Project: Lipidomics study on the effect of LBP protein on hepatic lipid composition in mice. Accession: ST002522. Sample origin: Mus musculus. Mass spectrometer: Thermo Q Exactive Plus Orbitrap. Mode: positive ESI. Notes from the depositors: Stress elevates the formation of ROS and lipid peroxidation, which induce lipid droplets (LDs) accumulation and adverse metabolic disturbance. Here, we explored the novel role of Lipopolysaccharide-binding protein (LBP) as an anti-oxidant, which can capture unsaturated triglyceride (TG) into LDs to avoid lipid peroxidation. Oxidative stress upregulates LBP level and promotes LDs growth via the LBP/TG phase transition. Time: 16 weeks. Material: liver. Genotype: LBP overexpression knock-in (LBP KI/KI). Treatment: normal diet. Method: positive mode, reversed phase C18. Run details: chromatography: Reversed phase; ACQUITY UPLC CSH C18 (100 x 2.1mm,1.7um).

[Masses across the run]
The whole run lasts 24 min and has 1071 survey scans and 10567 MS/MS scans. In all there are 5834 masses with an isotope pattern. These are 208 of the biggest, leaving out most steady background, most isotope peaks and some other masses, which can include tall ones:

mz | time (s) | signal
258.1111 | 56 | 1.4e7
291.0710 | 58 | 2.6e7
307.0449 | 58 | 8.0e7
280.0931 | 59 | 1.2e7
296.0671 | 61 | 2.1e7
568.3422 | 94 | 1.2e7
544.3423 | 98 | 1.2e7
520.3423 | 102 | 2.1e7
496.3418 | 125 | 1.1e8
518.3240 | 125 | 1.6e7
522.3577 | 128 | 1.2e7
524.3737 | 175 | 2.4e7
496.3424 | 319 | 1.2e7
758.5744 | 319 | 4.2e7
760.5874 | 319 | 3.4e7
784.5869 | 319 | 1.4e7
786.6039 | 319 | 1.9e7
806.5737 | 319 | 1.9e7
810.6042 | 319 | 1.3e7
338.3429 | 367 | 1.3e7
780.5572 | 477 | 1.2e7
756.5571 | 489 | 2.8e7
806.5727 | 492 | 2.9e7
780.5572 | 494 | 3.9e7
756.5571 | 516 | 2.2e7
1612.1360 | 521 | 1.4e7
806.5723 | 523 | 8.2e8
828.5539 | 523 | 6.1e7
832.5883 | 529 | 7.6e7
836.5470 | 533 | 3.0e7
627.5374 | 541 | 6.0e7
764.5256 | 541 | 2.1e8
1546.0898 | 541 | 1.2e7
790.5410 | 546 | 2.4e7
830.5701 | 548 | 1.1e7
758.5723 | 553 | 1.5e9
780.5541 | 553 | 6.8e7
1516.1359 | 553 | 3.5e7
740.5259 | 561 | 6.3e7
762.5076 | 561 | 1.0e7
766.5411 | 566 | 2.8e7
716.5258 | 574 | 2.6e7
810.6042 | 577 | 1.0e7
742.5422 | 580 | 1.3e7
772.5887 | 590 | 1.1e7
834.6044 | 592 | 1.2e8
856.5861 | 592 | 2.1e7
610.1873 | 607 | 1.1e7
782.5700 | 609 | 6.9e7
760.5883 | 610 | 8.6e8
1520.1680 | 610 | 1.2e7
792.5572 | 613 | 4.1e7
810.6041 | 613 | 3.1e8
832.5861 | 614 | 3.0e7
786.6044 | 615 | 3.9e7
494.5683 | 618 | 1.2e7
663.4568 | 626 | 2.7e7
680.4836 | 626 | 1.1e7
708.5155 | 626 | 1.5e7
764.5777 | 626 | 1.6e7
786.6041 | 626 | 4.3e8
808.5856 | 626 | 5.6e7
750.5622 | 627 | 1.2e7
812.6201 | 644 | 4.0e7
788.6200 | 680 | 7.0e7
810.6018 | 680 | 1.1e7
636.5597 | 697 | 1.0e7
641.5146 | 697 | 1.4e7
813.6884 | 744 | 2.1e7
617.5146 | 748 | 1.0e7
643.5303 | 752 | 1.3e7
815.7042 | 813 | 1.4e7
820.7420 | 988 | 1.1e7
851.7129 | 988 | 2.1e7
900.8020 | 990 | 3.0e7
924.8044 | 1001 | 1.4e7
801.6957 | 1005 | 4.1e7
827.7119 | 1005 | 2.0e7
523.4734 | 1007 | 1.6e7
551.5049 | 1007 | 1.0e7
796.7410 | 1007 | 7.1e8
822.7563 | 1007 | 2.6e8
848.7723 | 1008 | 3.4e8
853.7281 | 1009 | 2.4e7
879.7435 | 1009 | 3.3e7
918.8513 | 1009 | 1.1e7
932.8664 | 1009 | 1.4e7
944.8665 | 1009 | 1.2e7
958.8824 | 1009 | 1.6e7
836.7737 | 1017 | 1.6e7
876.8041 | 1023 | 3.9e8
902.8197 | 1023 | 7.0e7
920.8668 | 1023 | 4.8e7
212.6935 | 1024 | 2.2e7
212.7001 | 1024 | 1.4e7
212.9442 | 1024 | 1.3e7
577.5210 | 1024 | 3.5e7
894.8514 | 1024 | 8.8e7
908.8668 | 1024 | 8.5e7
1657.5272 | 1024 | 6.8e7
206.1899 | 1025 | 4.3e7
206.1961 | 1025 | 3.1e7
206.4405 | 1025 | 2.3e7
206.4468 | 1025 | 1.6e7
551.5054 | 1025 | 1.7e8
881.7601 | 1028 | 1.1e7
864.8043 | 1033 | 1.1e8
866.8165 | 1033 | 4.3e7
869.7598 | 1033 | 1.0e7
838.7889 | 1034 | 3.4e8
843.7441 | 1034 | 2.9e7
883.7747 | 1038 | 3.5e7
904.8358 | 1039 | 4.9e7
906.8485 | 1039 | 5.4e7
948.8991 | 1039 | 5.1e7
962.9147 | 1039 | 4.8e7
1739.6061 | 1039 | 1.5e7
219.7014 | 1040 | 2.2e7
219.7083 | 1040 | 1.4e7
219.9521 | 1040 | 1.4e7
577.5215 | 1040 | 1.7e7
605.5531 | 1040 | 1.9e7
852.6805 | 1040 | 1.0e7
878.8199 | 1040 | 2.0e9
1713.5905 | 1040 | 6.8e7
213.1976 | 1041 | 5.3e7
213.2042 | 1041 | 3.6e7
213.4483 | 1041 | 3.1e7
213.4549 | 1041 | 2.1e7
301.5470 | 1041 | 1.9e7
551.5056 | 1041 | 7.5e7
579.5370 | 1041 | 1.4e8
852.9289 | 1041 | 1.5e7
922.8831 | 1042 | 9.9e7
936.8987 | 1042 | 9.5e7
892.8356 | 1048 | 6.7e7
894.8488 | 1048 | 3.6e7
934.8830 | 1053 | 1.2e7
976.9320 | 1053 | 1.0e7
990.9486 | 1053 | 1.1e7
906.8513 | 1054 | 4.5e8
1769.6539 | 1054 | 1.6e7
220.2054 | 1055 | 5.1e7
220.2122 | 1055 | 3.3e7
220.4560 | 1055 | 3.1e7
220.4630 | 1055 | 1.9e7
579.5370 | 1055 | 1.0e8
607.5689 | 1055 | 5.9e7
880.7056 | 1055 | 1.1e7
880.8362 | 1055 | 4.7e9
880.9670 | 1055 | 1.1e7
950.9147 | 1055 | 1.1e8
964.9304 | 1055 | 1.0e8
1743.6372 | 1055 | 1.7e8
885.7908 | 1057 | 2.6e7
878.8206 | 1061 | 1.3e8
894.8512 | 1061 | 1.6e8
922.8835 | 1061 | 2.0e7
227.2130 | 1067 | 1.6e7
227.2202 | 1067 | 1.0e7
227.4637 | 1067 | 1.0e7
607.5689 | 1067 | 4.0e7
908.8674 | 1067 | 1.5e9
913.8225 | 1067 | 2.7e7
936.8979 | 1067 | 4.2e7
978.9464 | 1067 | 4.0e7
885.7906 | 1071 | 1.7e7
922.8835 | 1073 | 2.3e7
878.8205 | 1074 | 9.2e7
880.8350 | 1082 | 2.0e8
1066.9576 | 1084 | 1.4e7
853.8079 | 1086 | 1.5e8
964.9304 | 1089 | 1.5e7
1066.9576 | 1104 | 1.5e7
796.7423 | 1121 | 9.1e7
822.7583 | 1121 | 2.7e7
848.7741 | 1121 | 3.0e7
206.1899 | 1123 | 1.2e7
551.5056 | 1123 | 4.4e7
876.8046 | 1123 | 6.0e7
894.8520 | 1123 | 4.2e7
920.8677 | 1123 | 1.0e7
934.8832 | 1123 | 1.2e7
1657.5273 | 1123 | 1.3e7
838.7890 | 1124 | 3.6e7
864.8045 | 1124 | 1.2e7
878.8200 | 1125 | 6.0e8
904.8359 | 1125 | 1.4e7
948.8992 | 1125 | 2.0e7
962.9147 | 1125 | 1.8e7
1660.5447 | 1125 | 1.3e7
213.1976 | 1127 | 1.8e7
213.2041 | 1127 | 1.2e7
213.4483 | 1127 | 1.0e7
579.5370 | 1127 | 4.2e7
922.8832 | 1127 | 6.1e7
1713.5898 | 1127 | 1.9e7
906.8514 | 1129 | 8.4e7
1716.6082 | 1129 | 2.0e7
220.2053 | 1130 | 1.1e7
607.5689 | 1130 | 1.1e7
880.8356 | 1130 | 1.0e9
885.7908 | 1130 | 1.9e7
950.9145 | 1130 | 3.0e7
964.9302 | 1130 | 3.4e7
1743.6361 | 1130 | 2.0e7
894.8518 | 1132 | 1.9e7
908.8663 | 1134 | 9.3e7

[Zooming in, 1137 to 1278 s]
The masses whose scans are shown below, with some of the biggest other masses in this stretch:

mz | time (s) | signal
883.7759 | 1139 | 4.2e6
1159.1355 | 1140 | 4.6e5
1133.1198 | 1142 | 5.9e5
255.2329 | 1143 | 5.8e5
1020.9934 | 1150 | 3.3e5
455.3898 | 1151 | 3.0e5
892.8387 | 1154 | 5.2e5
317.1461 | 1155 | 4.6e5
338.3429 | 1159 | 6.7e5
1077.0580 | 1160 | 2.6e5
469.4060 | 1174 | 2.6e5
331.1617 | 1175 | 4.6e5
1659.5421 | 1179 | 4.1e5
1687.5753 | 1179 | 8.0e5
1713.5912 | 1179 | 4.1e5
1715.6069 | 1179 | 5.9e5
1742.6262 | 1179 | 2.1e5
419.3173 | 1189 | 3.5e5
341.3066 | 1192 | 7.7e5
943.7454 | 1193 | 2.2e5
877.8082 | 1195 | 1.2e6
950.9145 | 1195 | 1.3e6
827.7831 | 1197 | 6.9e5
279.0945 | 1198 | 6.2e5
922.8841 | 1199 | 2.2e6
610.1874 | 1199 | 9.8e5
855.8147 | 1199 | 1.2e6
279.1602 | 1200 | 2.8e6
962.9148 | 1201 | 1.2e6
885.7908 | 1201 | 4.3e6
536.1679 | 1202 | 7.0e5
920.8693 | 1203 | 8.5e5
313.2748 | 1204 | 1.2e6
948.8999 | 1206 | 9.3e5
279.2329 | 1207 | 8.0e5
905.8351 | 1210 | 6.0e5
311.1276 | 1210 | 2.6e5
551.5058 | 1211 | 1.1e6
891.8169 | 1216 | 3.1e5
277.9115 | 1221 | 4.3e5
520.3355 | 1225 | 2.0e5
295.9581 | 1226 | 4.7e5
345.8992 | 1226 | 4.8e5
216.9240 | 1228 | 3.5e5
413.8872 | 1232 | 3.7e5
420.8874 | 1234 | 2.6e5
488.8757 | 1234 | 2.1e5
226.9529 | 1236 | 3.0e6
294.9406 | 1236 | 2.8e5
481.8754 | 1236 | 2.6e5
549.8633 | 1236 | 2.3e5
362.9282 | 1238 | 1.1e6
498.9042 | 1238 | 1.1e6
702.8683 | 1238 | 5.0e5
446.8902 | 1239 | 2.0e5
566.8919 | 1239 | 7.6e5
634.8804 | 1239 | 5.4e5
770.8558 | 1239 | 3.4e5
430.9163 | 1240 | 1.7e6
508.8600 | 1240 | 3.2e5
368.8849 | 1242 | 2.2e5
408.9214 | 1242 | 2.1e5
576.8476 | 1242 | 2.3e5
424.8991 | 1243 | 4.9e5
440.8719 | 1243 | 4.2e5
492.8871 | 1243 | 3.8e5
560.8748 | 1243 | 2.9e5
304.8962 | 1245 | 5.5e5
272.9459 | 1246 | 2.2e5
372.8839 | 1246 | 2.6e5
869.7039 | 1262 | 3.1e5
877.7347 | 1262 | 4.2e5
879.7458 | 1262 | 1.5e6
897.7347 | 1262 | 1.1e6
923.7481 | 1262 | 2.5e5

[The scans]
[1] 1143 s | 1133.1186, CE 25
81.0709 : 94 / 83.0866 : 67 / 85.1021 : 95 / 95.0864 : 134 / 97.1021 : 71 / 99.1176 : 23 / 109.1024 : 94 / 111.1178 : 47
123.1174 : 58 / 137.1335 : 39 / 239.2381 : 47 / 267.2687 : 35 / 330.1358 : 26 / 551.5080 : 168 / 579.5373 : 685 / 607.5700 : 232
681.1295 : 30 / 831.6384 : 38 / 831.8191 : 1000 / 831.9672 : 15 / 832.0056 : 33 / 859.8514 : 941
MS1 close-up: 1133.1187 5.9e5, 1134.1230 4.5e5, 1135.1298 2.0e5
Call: The ion is C73H146NO6+.

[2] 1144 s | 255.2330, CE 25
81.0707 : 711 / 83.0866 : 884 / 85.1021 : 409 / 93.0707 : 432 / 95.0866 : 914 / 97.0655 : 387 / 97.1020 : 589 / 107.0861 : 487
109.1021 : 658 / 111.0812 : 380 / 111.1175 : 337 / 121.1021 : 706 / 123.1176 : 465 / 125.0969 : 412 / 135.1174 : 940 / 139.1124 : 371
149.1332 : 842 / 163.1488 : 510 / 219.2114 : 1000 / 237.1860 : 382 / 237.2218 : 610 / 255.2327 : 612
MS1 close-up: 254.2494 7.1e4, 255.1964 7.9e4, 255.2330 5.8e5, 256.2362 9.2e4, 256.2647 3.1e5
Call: The ion is C16H31O2+.
Assigned peaks: 81.0707: C6H9+; 83.0866: C6H11+; 85.1021: C6H13+; 93.0707: C7H9+; 95.0866: C7H11+; 97.0655: C6H9O+; 97.1020: C7H13+; 107.0861: C8H11+; 109.1021: C8H13+; 111.0812: C7H11O+; 111.1175: C8H15+; 121.1021: C9H13+; 123.1176: C9H15+; 125.0969: C8H13O+; 135.1174: C10H15+; 139.1124: C9H15O+; 255.2327: precursor

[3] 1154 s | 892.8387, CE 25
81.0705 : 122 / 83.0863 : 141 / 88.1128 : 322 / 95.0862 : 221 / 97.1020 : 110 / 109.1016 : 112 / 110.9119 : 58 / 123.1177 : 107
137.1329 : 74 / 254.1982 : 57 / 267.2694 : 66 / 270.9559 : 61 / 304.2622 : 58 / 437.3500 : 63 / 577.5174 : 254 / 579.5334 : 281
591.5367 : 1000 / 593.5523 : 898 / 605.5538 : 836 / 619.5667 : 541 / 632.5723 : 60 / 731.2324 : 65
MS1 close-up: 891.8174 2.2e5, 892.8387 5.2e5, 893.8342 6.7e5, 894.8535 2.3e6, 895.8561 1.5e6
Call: The ion is C56H110NO6+. This scan alone may not settle the call.

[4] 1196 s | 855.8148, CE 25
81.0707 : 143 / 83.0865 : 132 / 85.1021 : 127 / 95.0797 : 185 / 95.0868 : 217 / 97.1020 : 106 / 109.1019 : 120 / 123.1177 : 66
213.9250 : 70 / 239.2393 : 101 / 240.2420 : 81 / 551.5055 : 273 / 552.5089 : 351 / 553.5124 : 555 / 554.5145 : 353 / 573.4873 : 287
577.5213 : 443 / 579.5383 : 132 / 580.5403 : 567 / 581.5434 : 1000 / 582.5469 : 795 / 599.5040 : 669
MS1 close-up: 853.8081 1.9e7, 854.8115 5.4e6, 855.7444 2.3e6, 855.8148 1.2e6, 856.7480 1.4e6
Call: The ion is C52H107N2O6+. This ion alone may not settle the call. The spectrum may be mixed.

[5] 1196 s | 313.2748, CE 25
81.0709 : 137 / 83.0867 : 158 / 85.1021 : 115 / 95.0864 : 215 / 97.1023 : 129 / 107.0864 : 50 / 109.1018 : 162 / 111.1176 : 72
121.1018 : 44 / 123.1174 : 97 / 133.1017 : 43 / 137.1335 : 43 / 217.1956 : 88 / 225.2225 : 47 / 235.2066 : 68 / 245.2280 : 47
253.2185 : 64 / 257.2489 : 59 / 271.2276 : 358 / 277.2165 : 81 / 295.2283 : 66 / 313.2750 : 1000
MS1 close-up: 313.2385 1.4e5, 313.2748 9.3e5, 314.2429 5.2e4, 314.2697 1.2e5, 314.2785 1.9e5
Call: The ion is C19H37O3+.
Assigned peaks: 81.0709: C6H9+; 83.0867: C6H11+; 85.1021: C6H13+; 95.0864: C7H11+; 97.1023: C7H13+; 107.0864: C8H11+; 109.1018: C8H13+; 111.1176: C8H15+; 121.1018: C9H13+; 123.1174: C9H15+; 133.1017: C10H13+; 137.1335: C10H17+; 225.2225: C15H29O+ (loss of C4H8O2); 245.2280: C18H29+; 253.2185: C16H29O2+ (loss of C3H8O); 257.2489: C16H33O2+ (loss of C3H4O); 313.2750: precursor

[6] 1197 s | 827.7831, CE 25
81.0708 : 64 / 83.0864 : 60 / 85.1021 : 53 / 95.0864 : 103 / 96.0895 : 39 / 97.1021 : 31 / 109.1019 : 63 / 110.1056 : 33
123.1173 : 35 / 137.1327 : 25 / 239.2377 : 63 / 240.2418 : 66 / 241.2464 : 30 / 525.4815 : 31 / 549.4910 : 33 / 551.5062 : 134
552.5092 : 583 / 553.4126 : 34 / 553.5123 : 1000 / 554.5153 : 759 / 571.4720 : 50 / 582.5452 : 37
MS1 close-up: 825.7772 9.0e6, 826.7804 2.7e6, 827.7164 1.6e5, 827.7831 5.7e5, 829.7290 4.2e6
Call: Fragments with one fitting formula: 109.1019 C8H13+, 95.0864 C7H11+, 85.1021 C6H13+, 83.0864 C6H11+, 81.0708 C6H9+. No confident formula. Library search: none.

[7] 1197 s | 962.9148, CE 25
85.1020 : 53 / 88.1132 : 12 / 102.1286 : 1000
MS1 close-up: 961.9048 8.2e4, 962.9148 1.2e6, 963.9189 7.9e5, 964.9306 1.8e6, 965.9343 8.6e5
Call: Tentative composition C61H120NO6+.
Assigned peaks: 85.1020: C6H13+

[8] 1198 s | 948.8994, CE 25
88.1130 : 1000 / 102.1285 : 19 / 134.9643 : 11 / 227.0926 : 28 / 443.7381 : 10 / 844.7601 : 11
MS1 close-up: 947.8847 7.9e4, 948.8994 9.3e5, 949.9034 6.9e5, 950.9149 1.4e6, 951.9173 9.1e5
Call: Tentative composition C60H118NO6+.

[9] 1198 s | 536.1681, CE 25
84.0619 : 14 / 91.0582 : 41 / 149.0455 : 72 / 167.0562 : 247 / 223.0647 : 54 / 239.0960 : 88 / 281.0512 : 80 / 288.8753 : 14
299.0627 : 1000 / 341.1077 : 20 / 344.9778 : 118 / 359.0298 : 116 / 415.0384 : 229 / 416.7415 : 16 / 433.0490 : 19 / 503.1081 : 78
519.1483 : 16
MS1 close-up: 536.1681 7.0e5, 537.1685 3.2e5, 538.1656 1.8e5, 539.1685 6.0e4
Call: Likely siloxane background ion.

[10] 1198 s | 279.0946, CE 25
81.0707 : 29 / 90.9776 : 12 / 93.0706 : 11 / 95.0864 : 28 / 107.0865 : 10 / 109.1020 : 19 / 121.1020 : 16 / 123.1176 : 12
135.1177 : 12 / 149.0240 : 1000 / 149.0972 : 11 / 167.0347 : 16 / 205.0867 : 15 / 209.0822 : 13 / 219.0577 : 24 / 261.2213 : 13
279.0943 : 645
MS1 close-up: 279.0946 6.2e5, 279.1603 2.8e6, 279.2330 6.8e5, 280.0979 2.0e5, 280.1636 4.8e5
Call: Tentative composition C18H16OP+. This scan alone may not settle the call. Much of the strong signal is not assigned to this ion. The spectrum may be mixed.

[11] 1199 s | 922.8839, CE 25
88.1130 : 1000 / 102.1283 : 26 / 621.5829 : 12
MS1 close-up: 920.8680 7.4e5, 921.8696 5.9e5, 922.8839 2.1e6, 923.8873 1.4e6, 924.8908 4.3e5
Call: Tentative composition C58H116NO6+. Likely class: Glycerolipids.

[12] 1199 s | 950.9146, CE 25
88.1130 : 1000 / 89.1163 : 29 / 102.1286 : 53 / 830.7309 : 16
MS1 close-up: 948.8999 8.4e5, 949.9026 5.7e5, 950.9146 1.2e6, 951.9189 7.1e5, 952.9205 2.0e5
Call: Tentative composition C60H120NO6+.

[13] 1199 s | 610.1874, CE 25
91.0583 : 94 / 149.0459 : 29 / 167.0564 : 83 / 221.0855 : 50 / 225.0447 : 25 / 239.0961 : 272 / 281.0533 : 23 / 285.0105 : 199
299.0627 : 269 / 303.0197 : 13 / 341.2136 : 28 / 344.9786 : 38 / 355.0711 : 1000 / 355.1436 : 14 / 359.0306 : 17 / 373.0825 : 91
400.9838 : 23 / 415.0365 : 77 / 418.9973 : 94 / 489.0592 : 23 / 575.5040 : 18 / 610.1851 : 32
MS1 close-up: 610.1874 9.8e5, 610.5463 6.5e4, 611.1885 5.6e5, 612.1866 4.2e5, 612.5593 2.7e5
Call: Likely siloxane background ion.

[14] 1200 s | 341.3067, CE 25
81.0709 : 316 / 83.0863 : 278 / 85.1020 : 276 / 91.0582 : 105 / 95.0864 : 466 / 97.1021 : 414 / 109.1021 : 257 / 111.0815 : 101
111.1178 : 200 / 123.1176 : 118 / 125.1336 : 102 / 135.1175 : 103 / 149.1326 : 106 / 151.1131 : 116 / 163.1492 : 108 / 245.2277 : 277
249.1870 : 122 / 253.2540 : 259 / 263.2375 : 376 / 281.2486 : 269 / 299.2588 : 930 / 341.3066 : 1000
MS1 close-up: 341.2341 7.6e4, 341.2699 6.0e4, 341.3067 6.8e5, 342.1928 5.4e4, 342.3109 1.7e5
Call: The ion is C21H41O3+. May be an in-source fragment.
Assigned peaks: 81.0709: C6H9+; 83.0863: C6H11+; 85.1020: C6H13+; 95.0864: C7H11+; 97.1021: C7H13+; 109.1021: C8H13+; 111.0815: C7H11O+; 111.1178: C8H15+; 123.1176: C9H15+; 125.1336: C9H17+; 135.1175: C10H15+; 151.1131: C10H15O+; 163.1492: C12H19+; 245.2277: C18H29+; 253.2540: C17H33O+ (loss of C4H8O2); 341.3066: precursor

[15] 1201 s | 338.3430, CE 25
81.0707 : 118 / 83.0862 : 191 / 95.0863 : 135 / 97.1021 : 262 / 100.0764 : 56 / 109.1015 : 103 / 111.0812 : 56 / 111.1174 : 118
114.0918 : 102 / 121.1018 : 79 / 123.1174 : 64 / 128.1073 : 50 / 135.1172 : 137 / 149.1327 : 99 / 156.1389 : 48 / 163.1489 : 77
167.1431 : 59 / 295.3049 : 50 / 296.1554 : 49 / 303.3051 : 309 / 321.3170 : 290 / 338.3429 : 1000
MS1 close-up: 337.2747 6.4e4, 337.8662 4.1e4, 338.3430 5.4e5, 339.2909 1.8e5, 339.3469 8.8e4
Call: The ion is C22H44NO+.
Assigned peaks: 81.0707: C6H9+; 83.0862: C6H11+; 95.0863: C7H11+; 97.1021: C7H13+; 100.0764: C5H10NO+; 109.1015: C8H13+; 111.0812: C7H11O+; 111.1174: C8H15+; 114.0918: C6H12NO+; 121.1018: C9H13+; 123.1174: C9H15+; 128.1073: C7H14NO+; 135.1172: C10H15+; 156.1389: C9H18NO+; 163.1489: C12H19+; 321.3170: C22H41O+ (loss of NH3); 338.3429: precursor

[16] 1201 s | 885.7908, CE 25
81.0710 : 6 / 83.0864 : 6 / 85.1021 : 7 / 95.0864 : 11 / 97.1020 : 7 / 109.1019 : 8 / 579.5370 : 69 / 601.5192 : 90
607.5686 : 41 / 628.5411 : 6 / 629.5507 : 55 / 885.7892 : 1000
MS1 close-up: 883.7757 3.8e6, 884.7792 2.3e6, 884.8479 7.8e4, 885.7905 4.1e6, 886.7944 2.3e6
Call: Fragments with one fitting formula: 109.1019 C8H13+, 97.1020 C7H13+, 95.0864 C7H11+, 85.1021 C6H13+, 83.0864 C6H11+, 81.0710 C6H9+. No confident formula. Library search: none.

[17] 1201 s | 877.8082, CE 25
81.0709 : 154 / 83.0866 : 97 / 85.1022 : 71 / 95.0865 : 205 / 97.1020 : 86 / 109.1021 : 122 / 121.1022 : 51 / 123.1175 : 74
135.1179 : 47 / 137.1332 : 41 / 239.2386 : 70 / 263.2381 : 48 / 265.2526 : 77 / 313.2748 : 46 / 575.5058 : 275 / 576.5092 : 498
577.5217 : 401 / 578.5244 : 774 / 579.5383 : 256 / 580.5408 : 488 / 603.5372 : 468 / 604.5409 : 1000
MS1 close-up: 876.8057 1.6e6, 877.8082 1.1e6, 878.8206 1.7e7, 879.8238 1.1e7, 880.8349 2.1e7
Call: The ion is C55H106NO6+. The selected precursor is its M+1 isotope peak.

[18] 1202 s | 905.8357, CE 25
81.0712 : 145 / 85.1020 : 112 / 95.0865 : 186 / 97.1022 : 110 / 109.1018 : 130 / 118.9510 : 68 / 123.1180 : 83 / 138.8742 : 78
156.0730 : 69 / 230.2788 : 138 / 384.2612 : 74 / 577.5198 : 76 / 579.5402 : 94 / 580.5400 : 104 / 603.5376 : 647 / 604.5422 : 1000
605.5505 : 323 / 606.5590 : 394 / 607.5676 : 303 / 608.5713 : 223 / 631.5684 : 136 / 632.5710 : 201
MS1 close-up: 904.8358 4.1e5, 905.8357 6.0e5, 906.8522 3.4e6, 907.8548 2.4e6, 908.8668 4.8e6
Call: Tentative composition C57H110NO6+. The selected precursor is its M+1 isotope peak.

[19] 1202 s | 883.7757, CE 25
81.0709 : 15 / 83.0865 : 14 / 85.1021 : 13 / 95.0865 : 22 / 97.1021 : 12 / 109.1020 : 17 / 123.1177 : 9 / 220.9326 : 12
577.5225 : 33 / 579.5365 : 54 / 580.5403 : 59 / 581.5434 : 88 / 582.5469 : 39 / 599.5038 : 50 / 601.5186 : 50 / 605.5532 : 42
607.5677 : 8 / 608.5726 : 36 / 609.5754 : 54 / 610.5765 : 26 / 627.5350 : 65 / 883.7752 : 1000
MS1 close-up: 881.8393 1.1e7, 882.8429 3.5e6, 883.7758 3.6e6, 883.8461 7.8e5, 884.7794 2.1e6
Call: Tentative composition C55H104NaO6+.

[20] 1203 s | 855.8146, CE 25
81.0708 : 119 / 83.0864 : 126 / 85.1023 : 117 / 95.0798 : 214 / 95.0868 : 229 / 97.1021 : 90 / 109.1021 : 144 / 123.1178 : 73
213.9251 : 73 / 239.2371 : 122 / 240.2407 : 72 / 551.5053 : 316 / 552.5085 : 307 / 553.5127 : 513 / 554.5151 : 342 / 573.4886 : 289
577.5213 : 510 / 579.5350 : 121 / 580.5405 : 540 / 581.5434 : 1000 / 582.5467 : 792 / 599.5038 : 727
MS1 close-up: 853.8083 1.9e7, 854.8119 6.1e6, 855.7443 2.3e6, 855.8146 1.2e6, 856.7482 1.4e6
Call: Tentative composition C52H107N2O6+. This ion alone may not settle the call. The spectrum may be mixed.

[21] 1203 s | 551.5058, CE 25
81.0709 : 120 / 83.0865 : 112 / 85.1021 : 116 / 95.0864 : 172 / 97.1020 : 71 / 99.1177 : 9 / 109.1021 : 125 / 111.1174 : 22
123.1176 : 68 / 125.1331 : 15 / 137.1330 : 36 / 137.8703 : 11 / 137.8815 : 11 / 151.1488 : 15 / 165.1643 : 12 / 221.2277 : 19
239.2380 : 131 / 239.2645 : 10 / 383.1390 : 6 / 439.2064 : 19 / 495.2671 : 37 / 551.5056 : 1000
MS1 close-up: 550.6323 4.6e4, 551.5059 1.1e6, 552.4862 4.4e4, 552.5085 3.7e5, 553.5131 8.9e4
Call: Tentative composition C35H67O4+.
Assigned peaks: 81.0709: C6H9+; 83.0865: C6H11+; 85.1021: C6H13+; 95.0864: C7H11+; 97.1020: C7H13+; 99.1177: C7H15+; 109.1021: C8H13+; 111.1174: C8H15+; 123.1176: C9H15+; 125.1331: C9H17+; 137.1330: C10H17+; 151.1488: C11H19+; 165.1643: C12H21+; 221.2277: C16H29+; 239.2380: C16H31O+; 551.5056: precursor

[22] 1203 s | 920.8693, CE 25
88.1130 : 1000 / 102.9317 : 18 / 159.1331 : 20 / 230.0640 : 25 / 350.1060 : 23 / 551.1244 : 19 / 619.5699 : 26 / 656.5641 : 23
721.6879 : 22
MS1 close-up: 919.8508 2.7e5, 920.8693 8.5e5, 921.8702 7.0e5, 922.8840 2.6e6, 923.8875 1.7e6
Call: Tentative composition C58H114NO6+. This scan alone may not settle the call.

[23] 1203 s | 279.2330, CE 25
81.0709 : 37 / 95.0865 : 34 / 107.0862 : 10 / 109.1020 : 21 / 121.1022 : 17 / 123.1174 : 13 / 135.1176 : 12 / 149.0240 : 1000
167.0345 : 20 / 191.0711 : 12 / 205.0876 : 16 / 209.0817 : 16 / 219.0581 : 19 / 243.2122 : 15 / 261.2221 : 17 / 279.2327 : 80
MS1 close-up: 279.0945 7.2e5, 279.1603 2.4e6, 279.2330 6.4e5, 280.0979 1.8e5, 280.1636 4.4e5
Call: The ion is C18H31O2+. This scan alone may not settle the call. Much of the strong signal is not assigned to this ion. The spectrum may be mixed.

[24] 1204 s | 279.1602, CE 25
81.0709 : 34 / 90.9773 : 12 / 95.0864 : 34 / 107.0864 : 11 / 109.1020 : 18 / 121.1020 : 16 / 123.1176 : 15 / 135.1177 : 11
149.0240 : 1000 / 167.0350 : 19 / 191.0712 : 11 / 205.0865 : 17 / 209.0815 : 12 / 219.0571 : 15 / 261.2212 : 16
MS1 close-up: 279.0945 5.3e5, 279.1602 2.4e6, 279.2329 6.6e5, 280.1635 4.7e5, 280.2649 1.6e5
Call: C16H23O4+; most likely C16H22O4 as [M+H]+. No structure assigned.
Assigned peaks: 149.0240: C8H5O3+

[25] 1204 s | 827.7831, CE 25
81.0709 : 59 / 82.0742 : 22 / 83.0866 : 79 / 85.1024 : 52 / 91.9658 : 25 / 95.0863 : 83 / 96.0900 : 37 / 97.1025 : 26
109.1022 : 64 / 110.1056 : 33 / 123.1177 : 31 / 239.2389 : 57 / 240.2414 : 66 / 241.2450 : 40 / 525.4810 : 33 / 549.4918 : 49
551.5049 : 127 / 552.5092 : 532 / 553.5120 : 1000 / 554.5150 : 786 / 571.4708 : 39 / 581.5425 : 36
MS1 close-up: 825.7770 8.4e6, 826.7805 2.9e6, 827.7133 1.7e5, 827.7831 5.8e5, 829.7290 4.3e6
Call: Fragments with one fitting formula: 109.1022 C8H13+, 95.0863 C7H11+, 85.1024 C6H13+, 83.0866 C6H11+, 81.0709 C6H9+. No confident formula. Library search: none.

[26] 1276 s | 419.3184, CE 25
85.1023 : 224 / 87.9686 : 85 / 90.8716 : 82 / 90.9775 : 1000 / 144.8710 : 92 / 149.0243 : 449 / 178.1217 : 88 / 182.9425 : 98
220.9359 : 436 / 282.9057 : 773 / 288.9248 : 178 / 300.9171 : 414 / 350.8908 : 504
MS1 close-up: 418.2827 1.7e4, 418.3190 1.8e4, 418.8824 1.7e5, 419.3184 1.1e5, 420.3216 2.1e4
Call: The ion is C26H43O4+. Much of the strong signal is not assigned to this ion. The spectrum may be mixed.

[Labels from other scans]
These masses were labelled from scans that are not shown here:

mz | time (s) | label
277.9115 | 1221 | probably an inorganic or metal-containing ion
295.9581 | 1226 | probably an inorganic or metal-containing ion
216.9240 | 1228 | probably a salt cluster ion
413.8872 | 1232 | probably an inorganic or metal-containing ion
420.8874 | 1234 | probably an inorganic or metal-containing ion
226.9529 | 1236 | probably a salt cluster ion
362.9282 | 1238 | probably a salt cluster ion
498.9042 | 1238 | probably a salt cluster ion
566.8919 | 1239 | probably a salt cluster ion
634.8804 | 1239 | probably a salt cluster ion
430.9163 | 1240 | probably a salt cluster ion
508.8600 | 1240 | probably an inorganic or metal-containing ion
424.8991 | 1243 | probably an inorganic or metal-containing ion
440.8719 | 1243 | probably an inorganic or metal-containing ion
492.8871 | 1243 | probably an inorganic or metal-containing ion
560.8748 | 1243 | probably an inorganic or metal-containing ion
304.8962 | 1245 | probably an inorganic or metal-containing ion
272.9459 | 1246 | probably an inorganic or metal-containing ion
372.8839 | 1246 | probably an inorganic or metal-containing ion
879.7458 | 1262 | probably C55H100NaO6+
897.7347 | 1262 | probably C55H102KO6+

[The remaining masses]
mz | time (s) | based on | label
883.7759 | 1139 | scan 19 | tentatively C55H104NaO6+
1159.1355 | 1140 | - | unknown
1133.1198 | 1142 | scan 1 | probably C73H146NO6+
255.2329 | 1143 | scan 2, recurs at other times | C16H31O2+ (perhaps background, or a peak's tail)
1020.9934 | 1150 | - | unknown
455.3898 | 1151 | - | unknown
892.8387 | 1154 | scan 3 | probably C56H110NO6+
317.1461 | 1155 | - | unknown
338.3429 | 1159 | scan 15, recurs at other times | C22H44NO+ (perhaps background, or a peak's tail)
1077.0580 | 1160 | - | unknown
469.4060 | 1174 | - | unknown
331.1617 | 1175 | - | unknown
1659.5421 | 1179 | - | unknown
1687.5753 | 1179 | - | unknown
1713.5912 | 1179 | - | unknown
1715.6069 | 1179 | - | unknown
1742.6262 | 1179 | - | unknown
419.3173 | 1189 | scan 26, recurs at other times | probably C26H43O4+ (the spectrum may be mixed) (perhaps background, or a peak's tail)
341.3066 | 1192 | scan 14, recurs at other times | C21H41O3+ (perhaps background, or a peak's tail)
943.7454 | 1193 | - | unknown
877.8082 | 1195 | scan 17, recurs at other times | perhaps an isotope peak of C55H106NO6+ (perhaps background, or a peak's tail)
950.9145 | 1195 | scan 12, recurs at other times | tentatively C60H120NO6+ (perhaps background, or a peak's tail)
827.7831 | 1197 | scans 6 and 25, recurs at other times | unknown (perhaps background, or a peak's tail)
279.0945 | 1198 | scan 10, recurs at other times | tentatively C18H16OP+ (the spectrum may be mixed) (perhaps background, or a peak's tail)
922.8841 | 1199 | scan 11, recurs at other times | tentatively C58H116NO6+ (perhaps background, or a peak's tail)
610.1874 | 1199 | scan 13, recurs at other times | probably a siloxane background ion (perhaps background, or a peak's tail)
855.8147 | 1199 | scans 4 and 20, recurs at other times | probably C52H107N2O6+ (the spectrum may be mixed) (perhaps background, or a peak's tail)
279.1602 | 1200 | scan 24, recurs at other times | probably C16H22O4 [M+H]+ (perhaps background, or a peak's tail)
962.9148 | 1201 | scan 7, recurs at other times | tentatively C61H120NO6+ (perhaps background, or a peak's tail)
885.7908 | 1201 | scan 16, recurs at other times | unknown (perhaps background, or a peak's tail)
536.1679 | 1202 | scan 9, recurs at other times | probably a siloxane background ion (perhaps background, or a peak's tail)
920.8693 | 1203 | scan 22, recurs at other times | tentatively C58H114NO6+ (perhaps background, or a peak's tail)
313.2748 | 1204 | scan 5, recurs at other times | C19H37O3+ (perhaps background, or a peak's tail)
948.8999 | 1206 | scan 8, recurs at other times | tentatively C60H118NO6+ (perhaps background, or a peak's tail)
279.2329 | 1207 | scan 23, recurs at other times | probably C18H31O2+ (the spectrum may be mixed) (perhaps background, or a peak's tail)
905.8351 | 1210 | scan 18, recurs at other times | perhaps an isotope peak of C57H110NO6+ (perhaps background, or a peak's tail)
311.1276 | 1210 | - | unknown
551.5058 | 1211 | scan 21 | tentatively C35H67O4+
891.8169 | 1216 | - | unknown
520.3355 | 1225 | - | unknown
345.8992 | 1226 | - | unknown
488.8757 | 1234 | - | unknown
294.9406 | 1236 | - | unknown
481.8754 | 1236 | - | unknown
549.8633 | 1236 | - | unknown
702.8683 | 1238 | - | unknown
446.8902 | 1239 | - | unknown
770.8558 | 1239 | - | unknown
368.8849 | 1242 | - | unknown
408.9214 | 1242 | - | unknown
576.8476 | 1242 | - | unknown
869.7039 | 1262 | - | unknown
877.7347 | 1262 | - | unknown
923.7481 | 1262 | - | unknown